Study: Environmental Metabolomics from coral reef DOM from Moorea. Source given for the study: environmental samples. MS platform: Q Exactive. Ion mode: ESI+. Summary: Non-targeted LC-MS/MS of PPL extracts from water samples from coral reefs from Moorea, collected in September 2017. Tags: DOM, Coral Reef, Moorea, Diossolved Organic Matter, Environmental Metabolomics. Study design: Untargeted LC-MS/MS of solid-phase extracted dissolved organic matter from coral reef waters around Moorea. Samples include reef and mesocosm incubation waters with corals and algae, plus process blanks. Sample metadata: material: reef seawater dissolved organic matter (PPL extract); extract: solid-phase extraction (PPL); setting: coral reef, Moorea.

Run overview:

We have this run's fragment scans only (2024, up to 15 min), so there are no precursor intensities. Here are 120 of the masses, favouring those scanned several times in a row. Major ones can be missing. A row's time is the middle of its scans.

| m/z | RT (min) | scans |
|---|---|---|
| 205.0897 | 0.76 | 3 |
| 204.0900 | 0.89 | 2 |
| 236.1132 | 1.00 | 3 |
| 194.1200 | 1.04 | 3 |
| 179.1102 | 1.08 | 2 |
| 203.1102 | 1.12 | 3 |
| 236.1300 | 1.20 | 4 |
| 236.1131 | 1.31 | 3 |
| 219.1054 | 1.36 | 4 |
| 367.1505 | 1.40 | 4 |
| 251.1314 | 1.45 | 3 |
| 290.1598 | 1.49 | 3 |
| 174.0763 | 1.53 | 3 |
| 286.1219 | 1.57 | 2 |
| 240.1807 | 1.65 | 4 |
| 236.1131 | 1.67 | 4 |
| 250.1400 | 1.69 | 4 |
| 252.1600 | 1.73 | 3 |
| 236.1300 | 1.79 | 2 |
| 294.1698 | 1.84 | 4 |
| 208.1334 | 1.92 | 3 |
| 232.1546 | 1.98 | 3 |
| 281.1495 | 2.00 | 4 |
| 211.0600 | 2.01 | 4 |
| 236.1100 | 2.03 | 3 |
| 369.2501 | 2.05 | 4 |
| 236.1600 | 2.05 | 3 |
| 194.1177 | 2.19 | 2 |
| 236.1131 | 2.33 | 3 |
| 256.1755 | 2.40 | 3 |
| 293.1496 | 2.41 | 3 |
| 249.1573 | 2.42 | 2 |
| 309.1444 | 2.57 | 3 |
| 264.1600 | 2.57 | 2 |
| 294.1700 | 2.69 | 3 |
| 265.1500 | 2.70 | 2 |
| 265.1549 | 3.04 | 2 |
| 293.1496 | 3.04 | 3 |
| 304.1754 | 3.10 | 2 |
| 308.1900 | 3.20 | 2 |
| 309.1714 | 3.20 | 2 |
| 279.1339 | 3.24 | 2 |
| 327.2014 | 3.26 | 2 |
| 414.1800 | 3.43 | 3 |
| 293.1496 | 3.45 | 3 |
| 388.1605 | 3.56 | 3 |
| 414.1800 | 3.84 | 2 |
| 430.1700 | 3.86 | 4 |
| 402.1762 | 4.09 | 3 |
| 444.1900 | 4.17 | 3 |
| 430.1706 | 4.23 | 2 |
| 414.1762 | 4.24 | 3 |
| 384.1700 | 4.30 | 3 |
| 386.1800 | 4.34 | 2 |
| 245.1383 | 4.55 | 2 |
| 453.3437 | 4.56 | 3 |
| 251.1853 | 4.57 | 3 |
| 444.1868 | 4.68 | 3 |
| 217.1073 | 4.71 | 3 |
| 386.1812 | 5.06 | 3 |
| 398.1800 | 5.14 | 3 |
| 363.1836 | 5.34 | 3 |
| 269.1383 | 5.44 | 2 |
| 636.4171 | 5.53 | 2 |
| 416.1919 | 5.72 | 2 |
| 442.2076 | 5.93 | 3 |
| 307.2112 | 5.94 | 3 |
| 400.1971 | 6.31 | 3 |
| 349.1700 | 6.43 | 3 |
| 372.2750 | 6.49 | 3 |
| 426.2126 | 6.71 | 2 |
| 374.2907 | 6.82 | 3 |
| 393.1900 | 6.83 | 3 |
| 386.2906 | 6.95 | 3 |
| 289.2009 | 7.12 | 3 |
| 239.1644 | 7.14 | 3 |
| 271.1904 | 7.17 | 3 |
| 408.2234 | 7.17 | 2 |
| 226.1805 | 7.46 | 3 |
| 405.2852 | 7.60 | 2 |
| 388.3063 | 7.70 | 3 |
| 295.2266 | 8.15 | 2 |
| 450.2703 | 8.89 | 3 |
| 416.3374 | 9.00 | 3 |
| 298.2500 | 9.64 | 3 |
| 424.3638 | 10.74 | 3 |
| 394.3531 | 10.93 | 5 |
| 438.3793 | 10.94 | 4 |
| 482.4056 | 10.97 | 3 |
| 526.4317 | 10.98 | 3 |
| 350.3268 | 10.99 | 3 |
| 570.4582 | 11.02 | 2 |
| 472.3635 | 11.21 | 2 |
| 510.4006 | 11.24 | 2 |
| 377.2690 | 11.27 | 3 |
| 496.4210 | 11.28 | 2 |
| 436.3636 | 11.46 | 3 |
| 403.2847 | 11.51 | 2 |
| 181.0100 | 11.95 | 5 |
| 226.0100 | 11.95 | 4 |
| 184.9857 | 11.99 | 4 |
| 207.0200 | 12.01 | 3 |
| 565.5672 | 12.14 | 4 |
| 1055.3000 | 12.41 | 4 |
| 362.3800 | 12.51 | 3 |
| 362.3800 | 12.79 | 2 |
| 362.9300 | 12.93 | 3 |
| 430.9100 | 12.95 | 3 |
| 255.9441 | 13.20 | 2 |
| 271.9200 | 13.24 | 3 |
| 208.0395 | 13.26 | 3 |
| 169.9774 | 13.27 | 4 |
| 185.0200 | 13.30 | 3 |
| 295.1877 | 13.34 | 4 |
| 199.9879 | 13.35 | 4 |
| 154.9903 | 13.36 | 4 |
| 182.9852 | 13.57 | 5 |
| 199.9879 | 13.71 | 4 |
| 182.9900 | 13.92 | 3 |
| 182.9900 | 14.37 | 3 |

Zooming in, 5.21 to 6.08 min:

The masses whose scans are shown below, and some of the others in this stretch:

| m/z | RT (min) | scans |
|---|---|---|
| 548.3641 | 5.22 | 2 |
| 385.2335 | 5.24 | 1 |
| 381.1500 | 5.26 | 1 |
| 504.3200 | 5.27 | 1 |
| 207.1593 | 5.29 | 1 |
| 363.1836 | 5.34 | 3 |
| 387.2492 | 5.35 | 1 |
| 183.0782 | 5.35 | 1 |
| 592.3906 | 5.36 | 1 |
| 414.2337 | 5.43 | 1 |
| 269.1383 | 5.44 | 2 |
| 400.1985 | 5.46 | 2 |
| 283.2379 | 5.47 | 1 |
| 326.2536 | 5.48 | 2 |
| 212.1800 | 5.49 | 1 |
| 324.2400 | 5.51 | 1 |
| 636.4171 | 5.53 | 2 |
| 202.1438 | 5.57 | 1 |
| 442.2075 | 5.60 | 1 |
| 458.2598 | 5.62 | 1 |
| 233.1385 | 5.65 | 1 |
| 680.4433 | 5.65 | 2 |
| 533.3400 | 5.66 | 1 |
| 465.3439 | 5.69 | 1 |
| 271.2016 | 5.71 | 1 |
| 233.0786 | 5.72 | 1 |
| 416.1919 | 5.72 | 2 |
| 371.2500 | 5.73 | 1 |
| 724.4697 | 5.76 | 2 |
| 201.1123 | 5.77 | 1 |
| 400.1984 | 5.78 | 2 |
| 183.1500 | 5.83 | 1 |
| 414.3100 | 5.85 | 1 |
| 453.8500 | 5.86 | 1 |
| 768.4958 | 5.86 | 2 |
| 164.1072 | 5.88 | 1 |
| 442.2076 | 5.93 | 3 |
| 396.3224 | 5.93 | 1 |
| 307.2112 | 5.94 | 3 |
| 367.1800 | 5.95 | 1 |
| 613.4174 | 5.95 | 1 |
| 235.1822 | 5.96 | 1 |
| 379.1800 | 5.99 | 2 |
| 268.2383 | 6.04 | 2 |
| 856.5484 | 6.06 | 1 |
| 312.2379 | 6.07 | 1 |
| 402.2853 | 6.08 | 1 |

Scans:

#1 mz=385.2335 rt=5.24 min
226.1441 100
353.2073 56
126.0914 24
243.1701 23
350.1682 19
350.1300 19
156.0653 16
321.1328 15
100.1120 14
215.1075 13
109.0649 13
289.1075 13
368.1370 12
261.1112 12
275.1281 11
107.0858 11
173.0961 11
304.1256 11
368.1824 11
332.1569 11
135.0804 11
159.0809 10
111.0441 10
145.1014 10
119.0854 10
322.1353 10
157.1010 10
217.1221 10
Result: Ranked ion formulas (unconfirmed): C19H33N2O6+ 0.28. Losses from the precursor: CH4O to 353.2073. Low-mass fragments fit 157.1010 C12H13+, 156.0653 C7H10NO3+, 145.1014 C11H13+, 135.0804 C9H11O+, 126.0914 C7H12NO+, 119.0854 C9H11+, 111.0441 C6H7O2+, 109.0649 C7H9O+, 107.0858 C8H11+, 100.1120 C6H14N+.

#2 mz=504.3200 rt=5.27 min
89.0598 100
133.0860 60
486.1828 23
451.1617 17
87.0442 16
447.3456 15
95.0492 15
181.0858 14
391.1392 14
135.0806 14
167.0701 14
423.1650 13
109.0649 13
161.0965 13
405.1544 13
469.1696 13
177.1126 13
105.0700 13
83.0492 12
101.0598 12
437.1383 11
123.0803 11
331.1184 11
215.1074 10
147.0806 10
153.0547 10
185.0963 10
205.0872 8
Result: Low-mass fragments fit 153.0547 C8H9O3+, 135.0806 C9H11O+, 133.0860 C6H13O3+, 123.0803 C8H11O+, 109.0649 C7H9O+, 105.0700 C8H9+, 101.0598 C5H9O2+, 95.0492 C6H7O+, 89.0598 C4H9O2+, 87.0442 C4H7O2+, 83.0492 C5H7O+.

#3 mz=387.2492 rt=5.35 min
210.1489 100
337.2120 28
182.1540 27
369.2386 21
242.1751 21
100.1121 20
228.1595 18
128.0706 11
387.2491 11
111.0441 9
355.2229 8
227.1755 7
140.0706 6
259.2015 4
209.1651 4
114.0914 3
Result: Ion C19H35N2O6+, likely [M+H]+ of C19H34N2O6; structure open.
Fragment ions:
387.2491 C19H35N2O6+ (precursor)
369.2386 C19H33N2O5+ loss of H2O
355.2229 C18H31N2O5+ loss of CH4O
337.2120 C18H29N2O4+
259.2015 C13H27N2O3+
242.1751 C13H24NO3+
228.1595 C12H22NO3+
227.1755 C12H23N2O2+
210.1489 C12H20NO2+
182.1540 C11H20NO+
140.0706 C7H10NO2+
128.0706 C6H10NO2+
111.0441 C6H7O2+
100.1121 C6H14N+

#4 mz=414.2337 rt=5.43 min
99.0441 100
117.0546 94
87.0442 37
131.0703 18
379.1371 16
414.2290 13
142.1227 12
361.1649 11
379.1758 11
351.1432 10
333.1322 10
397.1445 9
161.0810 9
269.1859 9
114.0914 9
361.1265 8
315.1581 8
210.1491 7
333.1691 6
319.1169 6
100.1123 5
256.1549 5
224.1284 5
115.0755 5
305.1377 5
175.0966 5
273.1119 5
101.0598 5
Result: Ion C17H36NO10+, likely [M+NH4]+ of C17H32O10; structure open. Likely class: Carboxylic acids and derivatives.
Fragment ions:
414.2290 C17H36NO10+ (precursor)
224.1284 C12H18NO3+
210.1491 C12H20NO2+
175.0966 C8H15O4+
161.0810 C7H13O4+
131.0703 C6H11O3+
117.0546 C5H9O3+
115.0755 C6H11O2+
101.0598 C5H9O2+
99.0441 C5H7O2+
87.0442 C4H7O2+
Candidates for C17H32O10 [M+NH4]+, with the chance of each:
COC(=O)CCOCCOCCOCCOCCOCCOCCC(=O)O: 0.22
COC(=O)CCOCCOCCOCCOCCOCCOCC(=O)OC: 0.10
something else: 0.68

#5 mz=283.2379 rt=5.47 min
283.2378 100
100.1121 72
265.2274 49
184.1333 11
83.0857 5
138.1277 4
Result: Ion formula C16H31N2O2+; adduct and structure open.
Fragment ions:
283.2378 C16H31N2O2+ (precursor)
265.2274 C16H29N2O+ loss of H2O
184.1333 C10H18NO2+ loss of C6H13N
138.1277 C9H16N+
100.1121 C6H14N+
83.0857 C6H11+

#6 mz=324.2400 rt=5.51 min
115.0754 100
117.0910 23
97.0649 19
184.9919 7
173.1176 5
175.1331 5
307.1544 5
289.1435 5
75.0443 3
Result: Ion C15H34NO6+, likely [M+NH4]+ of C15H30O6; structure open.
Fragment ions:
175.1331 C9H19O3+
173.1176 C9H17O3+
117.0910 C6H13O2+
115.0754 C6H11O2+
97.0649 C6H9O+

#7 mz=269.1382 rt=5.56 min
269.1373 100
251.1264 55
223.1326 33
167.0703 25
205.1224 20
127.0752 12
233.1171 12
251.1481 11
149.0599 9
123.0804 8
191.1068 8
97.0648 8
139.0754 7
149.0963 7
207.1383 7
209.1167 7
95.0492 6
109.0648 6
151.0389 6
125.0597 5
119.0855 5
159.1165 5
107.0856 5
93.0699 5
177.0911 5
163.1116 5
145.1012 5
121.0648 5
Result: Ion C14H21O5+, likely [M+H]+ of C14H20O5; structure open.
Fragment ions:
269.1373 C14H21O5+ (precursor)
233.1171 C14H17O3+ loss of 2 H2O
223.1326 C13H19O3+ loss of CH2O2
209.1167 C12H17O3+ loss of C2H4O2
207.1383 C13H19O2+ loss of CH2O3
205.1224 C13H17O2+ loss of CH2O2 + H2O
191.1068 C12H15O2+ loss of C2H6O3
177.0911 C11H13O2+ loss of C3H8O3
167.0703 C9H11O3+
163.1116 C11H15O+
159.1165 C12H15+
151.0389 C8H7O3+
149.0963 C10H13O+
149.0599 C9H9O2+
145.1012 C11H13+
139.0754 C8H11O2+
127.0752 C7H11O2+
125.0597 C7H9O2+
123.0804 C8H11O+
121.0648 C8H9O+
119.0855 C9H11+
109.0648 C7H9O+
107.0856 C8H11+
97.0648 C6H9O+
95.0492 C6H7O+
93.0699 C7H9+

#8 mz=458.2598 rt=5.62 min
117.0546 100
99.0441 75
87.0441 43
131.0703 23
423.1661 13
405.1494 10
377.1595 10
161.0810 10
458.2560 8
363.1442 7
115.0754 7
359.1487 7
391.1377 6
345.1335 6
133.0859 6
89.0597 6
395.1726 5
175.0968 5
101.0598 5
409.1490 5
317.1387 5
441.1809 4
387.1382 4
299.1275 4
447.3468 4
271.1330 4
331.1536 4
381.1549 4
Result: Ion C19H40NO11+, likely [M+NH4]+ of C19H36O11; structure open. Likely class: Carboxylic acids and derivatives.
Fragment ions:
458.2560 C19H40NO11+ (precursor)
175.0968 C8H15O4+
161.0810 C7H13O4+
133.0859 C6H13O3+
131.0703 C6H11O3+
117.0546 C5H9O3+
115.0754 C6H11O2+
101.0598 C5H9O2+
99.0441 C5H7O2+
89.0597 C4H9O2+
87.0441 C4H7O2+
Candidates for C19H36O11 [M+NH4]+, with the chance of each:
COC(=O)CCOCCOCCOCCOCCOCCOCCOCCC(=O)O: 0.22
COC(=O)CCOCCOCCOCCOCCOCCOCCOCC(=O)OC: 0.14
something else: 0.64

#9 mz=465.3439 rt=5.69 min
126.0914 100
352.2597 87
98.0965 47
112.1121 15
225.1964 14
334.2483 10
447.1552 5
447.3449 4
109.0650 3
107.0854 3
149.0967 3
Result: Tentative composition C25H45N4O4+.
Fragment ions:
352.2597 C19H34N3O3+
334.2483 C19H32N3O2+
225.1964 C13H25N2O+
126.0914 C7H12NO+
112.1121 C7H14N+
98.0965 C6H12N+

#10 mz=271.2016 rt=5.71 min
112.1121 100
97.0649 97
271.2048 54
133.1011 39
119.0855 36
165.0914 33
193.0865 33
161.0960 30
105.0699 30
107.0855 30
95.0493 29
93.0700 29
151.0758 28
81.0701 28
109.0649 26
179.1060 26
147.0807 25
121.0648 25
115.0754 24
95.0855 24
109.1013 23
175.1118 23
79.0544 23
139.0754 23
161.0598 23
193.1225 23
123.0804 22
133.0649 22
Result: Tentative composition C14H27N2O3+. This ion alone may not settle the call.
Fragment ions:
271.2048 C14H27N2O3+ (precursor)
193.1225 C12H17O2+
179.1060 C11H15O2+
175.1118 C12H15O+
161.0960 C11H13O+
147.0807 C10H11O+
139.0754 C8H11O2+
133.1011 C10H13+
133.0649 C9H9O+
123.0804 C8H11O+
121.0648 C8H9O+
119.0855 C9H11+
115.0754 C6H11O2+
112.1121 C7H14N+
109.1013 C8H13+
109.0649 C7H9O+
107.0855 C8H11+
105.0699 C8H9+
97.0649 C6H9O+
95.0855 C7H11+
95.0493 C6H7O+
93.0700 C7H9+
81.0701 C6H9+
79.0544 C6H7+

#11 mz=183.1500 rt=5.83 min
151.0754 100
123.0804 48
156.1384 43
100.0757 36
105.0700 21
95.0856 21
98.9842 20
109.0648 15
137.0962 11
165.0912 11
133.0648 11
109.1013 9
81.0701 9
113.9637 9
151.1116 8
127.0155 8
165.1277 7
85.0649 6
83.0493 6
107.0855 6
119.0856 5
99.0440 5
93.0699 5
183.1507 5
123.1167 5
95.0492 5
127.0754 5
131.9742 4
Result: Losses from the precursor: HCN to 156.1384. Low-mass fragments fit 156.1384 C9H18NO+, 151.1116 C10H15O+, 137.0962 C9H13O+, 123.0804 C8H11O+, 109.1013 C8H13+, 109.0648 C7H9O+, 107.0855 C8H11+, 100.0757 C5H10NO+, 95.0856 C7H11+, 85.0649 C5H9O+, 83.0493 C5H7O+, 81.0701 C6H9+.

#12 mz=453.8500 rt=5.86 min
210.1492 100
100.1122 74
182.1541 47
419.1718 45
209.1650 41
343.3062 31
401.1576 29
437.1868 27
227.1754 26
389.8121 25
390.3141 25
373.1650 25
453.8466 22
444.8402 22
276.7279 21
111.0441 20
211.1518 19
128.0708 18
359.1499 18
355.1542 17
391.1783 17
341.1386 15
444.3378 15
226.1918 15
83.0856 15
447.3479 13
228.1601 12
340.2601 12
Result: Low-mass fragments fit 128.0708 C6H10NO2+, 111.0441 C6H7O2+, 100.1122 C6H14N+, 83.0856 C6H11+.

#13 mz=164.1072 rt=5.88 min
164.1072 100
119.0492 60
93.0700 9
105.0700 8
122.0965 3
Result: Ion formula C10H14NO+; adduct and structure open. Likely class: Benzene and substituted derivatives.
Fragment ions:
164.1072 C10H14NO+ (precursor)
122.0965 C8H12N+ loss of C2H2O
119.0492 C8H7O+ loss of C2H7N
105.0700 C8H9+ loss of C2H5NO
93.0700 C7H9+ loss of C3H5NO

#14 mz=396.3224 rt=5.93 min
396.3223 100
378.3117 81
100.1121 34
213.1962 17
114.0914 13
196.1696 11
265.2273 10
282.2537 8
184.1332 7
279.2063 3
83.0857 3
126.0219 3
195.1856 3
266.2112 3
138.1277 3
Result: Ion C22H42N3O3+, likely [M+H]+ of C22H41N3O3; structure open.
Fragment ions:
396.3223 C22H42N3O3+ (precursor)
378.3117 C22H40N3O2+ loss of H2O
282.2537 C16H32N3O+
279.2063 C16H27N2O2+
265.2273 C16H29N2O+
213.1962 C12H25N2O+
196.1696 C12H22NO+
184.1332 C10H18NO2+
114.0914 C6H12NO+
100.1121 C6H14N+

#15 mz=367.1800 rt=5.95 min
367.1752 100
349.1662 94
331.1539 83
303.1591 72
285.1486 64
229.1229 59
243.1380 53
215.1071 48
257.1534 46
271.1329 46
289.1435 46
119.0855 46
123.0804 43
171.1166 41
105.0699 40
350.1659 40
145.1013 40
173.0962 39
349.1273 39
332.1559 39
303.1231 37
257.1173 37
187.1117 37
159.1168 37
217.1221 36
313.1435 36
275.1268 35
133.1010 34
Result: Likely calcium adduct ion: CaC18H31O5+.

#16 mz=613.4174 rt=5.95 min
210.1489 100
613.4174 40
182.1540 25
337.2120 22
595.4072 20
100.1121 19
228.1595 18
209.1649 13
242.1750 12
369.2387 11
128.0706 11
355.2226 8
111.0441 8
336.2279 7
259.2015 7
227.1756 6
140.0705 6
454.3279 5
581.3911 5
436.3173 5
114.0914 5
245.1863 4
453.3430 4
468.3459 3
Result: Ion C31H57N4O8+, likely [M+H]+ of C31H56N4O8; structure open. Likely class: Fatty Acyls.
Fragment ions:
613.4174 C31H57N4O8+ (precursor)
595.4072 C31H55N4O7+ loss of H2O
581.3911 C30H53N4O7+ loss of CH4O
454.3279 C24H44N3O5+
436.3173 C24H42N3O4+
369.2387 C19H33N2O5+
355.2226 C18H31N2O5+
337.2120 C18H29N2O4+
336.2279 C18H30N3O3+
259.2015 C13H27N2O3+
245.1863 C12H25N2O3+
242.1750 C13H24NO3+
228.1595 C12H22NO3+
227.1756 C12H23N2O2+
210.1489 C12H20NO2+
209.1649 C12H21N2O+
182.1540 C11H20NO+
140.0705 C7H10NO2+
128.0706 C6H10NO2+
114.0914 C6H12NO+
111.0441 C6H7O2+
100.1121 C6H14N+

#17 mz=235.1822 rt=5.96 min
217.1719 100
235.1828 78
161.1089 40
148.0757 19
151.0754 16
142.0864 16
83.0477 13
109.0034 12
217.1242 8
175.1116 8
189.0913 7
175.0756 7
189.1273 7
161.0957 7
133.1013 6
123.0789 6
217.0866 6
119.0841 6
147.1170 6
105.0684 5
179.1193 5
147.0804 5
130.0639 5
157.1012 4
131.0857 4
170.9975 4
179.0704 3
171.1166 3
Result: Ion C12H28O2P+, likely [M+H]+ of C12H27O2P; structure open. This scan alone may not settle the call.
Fragment ions:
235.1828 C12H28O2P+ (precursor)
179.1193 C8H20O2P+ loss of C4H8

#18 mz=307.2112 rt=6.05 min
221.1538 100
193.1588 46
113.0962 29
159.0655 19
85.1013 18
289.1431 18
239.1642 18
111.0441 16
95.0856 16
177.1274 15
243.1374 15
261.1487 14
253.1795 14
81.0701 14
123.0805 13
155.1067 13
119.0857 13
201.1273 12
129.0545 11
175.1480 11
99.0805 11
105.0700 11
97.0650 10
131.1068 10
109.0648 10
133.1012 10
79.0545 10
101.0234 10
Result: Ion formula C15H31O6+; adduct and structure open. This ion alone may not settle the call.
Fragment ions:
253.1795 C15H25O3+ loss of 3 H2O
239.1642 C14H23O3+
221.1538 C14H21O2+
193.1588 C13H21O+
177.1274 C12H17O+
175.1480 C13H19+
159.0655 C7H11O4+
155.1067 C9H15O2+
133.1012 C10H13+
131.1068 C7H15O2+
129.0545 C6H9O3+
123.0805 C8H11O+
119.0857 C9H11+
113.0962 C7H13O+
111.0441 C6H7O2+
109.0648 C7H9O+
105.0700 C8H9+
101.0234 C4H5O3+
99.0805 C6H11O+
97.0650 C6H9O+
95.0856 C7H11+
85.1013 C6H13+
81.0701 C6H9+
79.0545 C6H7+

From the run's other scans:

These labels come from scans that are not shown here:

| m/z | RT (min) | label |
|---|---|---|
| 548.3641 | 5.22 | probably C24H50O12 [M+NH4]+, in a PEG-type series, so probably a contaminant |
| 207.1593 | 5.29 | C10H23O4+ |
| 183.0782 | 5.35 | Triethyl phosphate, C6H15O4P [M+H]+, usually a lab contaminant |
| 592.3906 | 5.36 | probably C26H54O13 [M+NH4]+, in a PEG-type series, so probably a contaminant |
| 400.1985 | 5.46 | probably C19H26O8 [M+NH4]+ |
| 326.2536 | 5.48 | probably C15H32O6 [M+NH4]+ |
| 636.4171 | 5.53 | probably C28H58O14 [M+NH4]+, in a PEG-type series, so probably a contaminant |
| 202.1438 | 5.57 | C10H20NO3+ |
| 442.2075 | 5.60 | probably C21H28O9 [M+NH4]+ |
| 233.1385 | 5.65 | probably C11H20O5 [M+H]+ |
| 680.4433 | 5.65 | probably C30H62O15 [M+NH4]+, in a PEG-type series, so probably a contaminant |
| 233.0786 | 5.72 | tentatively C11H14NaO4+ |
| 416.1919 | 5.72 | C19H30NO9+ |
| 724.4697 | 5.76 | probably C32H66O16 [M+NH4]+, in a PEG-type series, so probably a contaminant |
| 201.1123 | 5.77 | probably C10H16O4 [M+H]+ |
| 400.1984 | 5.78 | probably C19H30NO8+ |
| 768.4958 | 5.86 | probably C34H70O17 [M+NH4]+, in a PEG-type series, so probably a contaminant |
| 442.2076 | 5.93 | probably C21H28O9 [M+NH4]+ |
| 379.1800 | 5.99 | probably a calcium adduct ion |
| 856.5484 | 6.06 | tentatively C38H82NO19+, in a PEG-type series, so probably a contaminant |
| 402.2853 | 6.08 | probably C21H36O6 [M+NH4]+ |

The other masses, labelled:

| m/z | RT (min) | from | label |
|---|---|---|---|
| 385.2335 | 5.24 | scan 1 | no label |
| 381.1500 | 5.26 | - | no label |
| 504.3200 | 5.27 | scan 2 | no label |
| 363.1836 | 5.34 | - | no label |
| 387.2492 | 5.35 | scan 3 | probably C19H34N2O6 [M+H]+ |
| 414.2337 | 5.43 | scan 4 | probably C17H32O10 [M+NH4]+ |
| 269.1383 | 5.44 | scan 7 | probably C14H20O5 [M+H]+ |
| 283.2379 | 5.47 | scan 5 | C16H31N2O2+ |
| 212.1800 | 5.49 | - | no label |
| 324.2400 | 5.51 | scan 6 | probably C15H30O6 [M+NH4]+ |
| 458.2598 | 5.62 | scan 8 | probably C19H36O11 [M+NH4]+ |
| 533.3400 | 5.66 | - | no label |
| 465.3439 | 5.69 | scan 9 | tentatively C25H45N4O4+ |
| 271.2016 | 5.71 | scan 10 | tentatively C14H27N2O3+ |
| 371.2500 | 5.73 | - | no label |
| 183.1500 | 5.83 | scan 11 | no label |
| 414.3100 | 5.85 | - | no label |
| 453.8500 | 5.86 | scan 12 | no label |
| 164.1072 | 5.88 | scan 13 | C10H14NO+ |
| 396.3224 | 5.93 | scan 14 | probably C22H41N3O3 [M+H]+ |
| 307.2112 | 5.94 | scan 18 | probably C15H31O6+ |
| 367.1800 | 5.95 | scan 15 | probably a calcium adduct ion |
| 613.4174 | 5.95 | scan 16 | probably C31H56N4O8 [M+H]+ |
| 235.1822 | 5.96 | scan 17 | probably C12H27O2P [M+H]+ |
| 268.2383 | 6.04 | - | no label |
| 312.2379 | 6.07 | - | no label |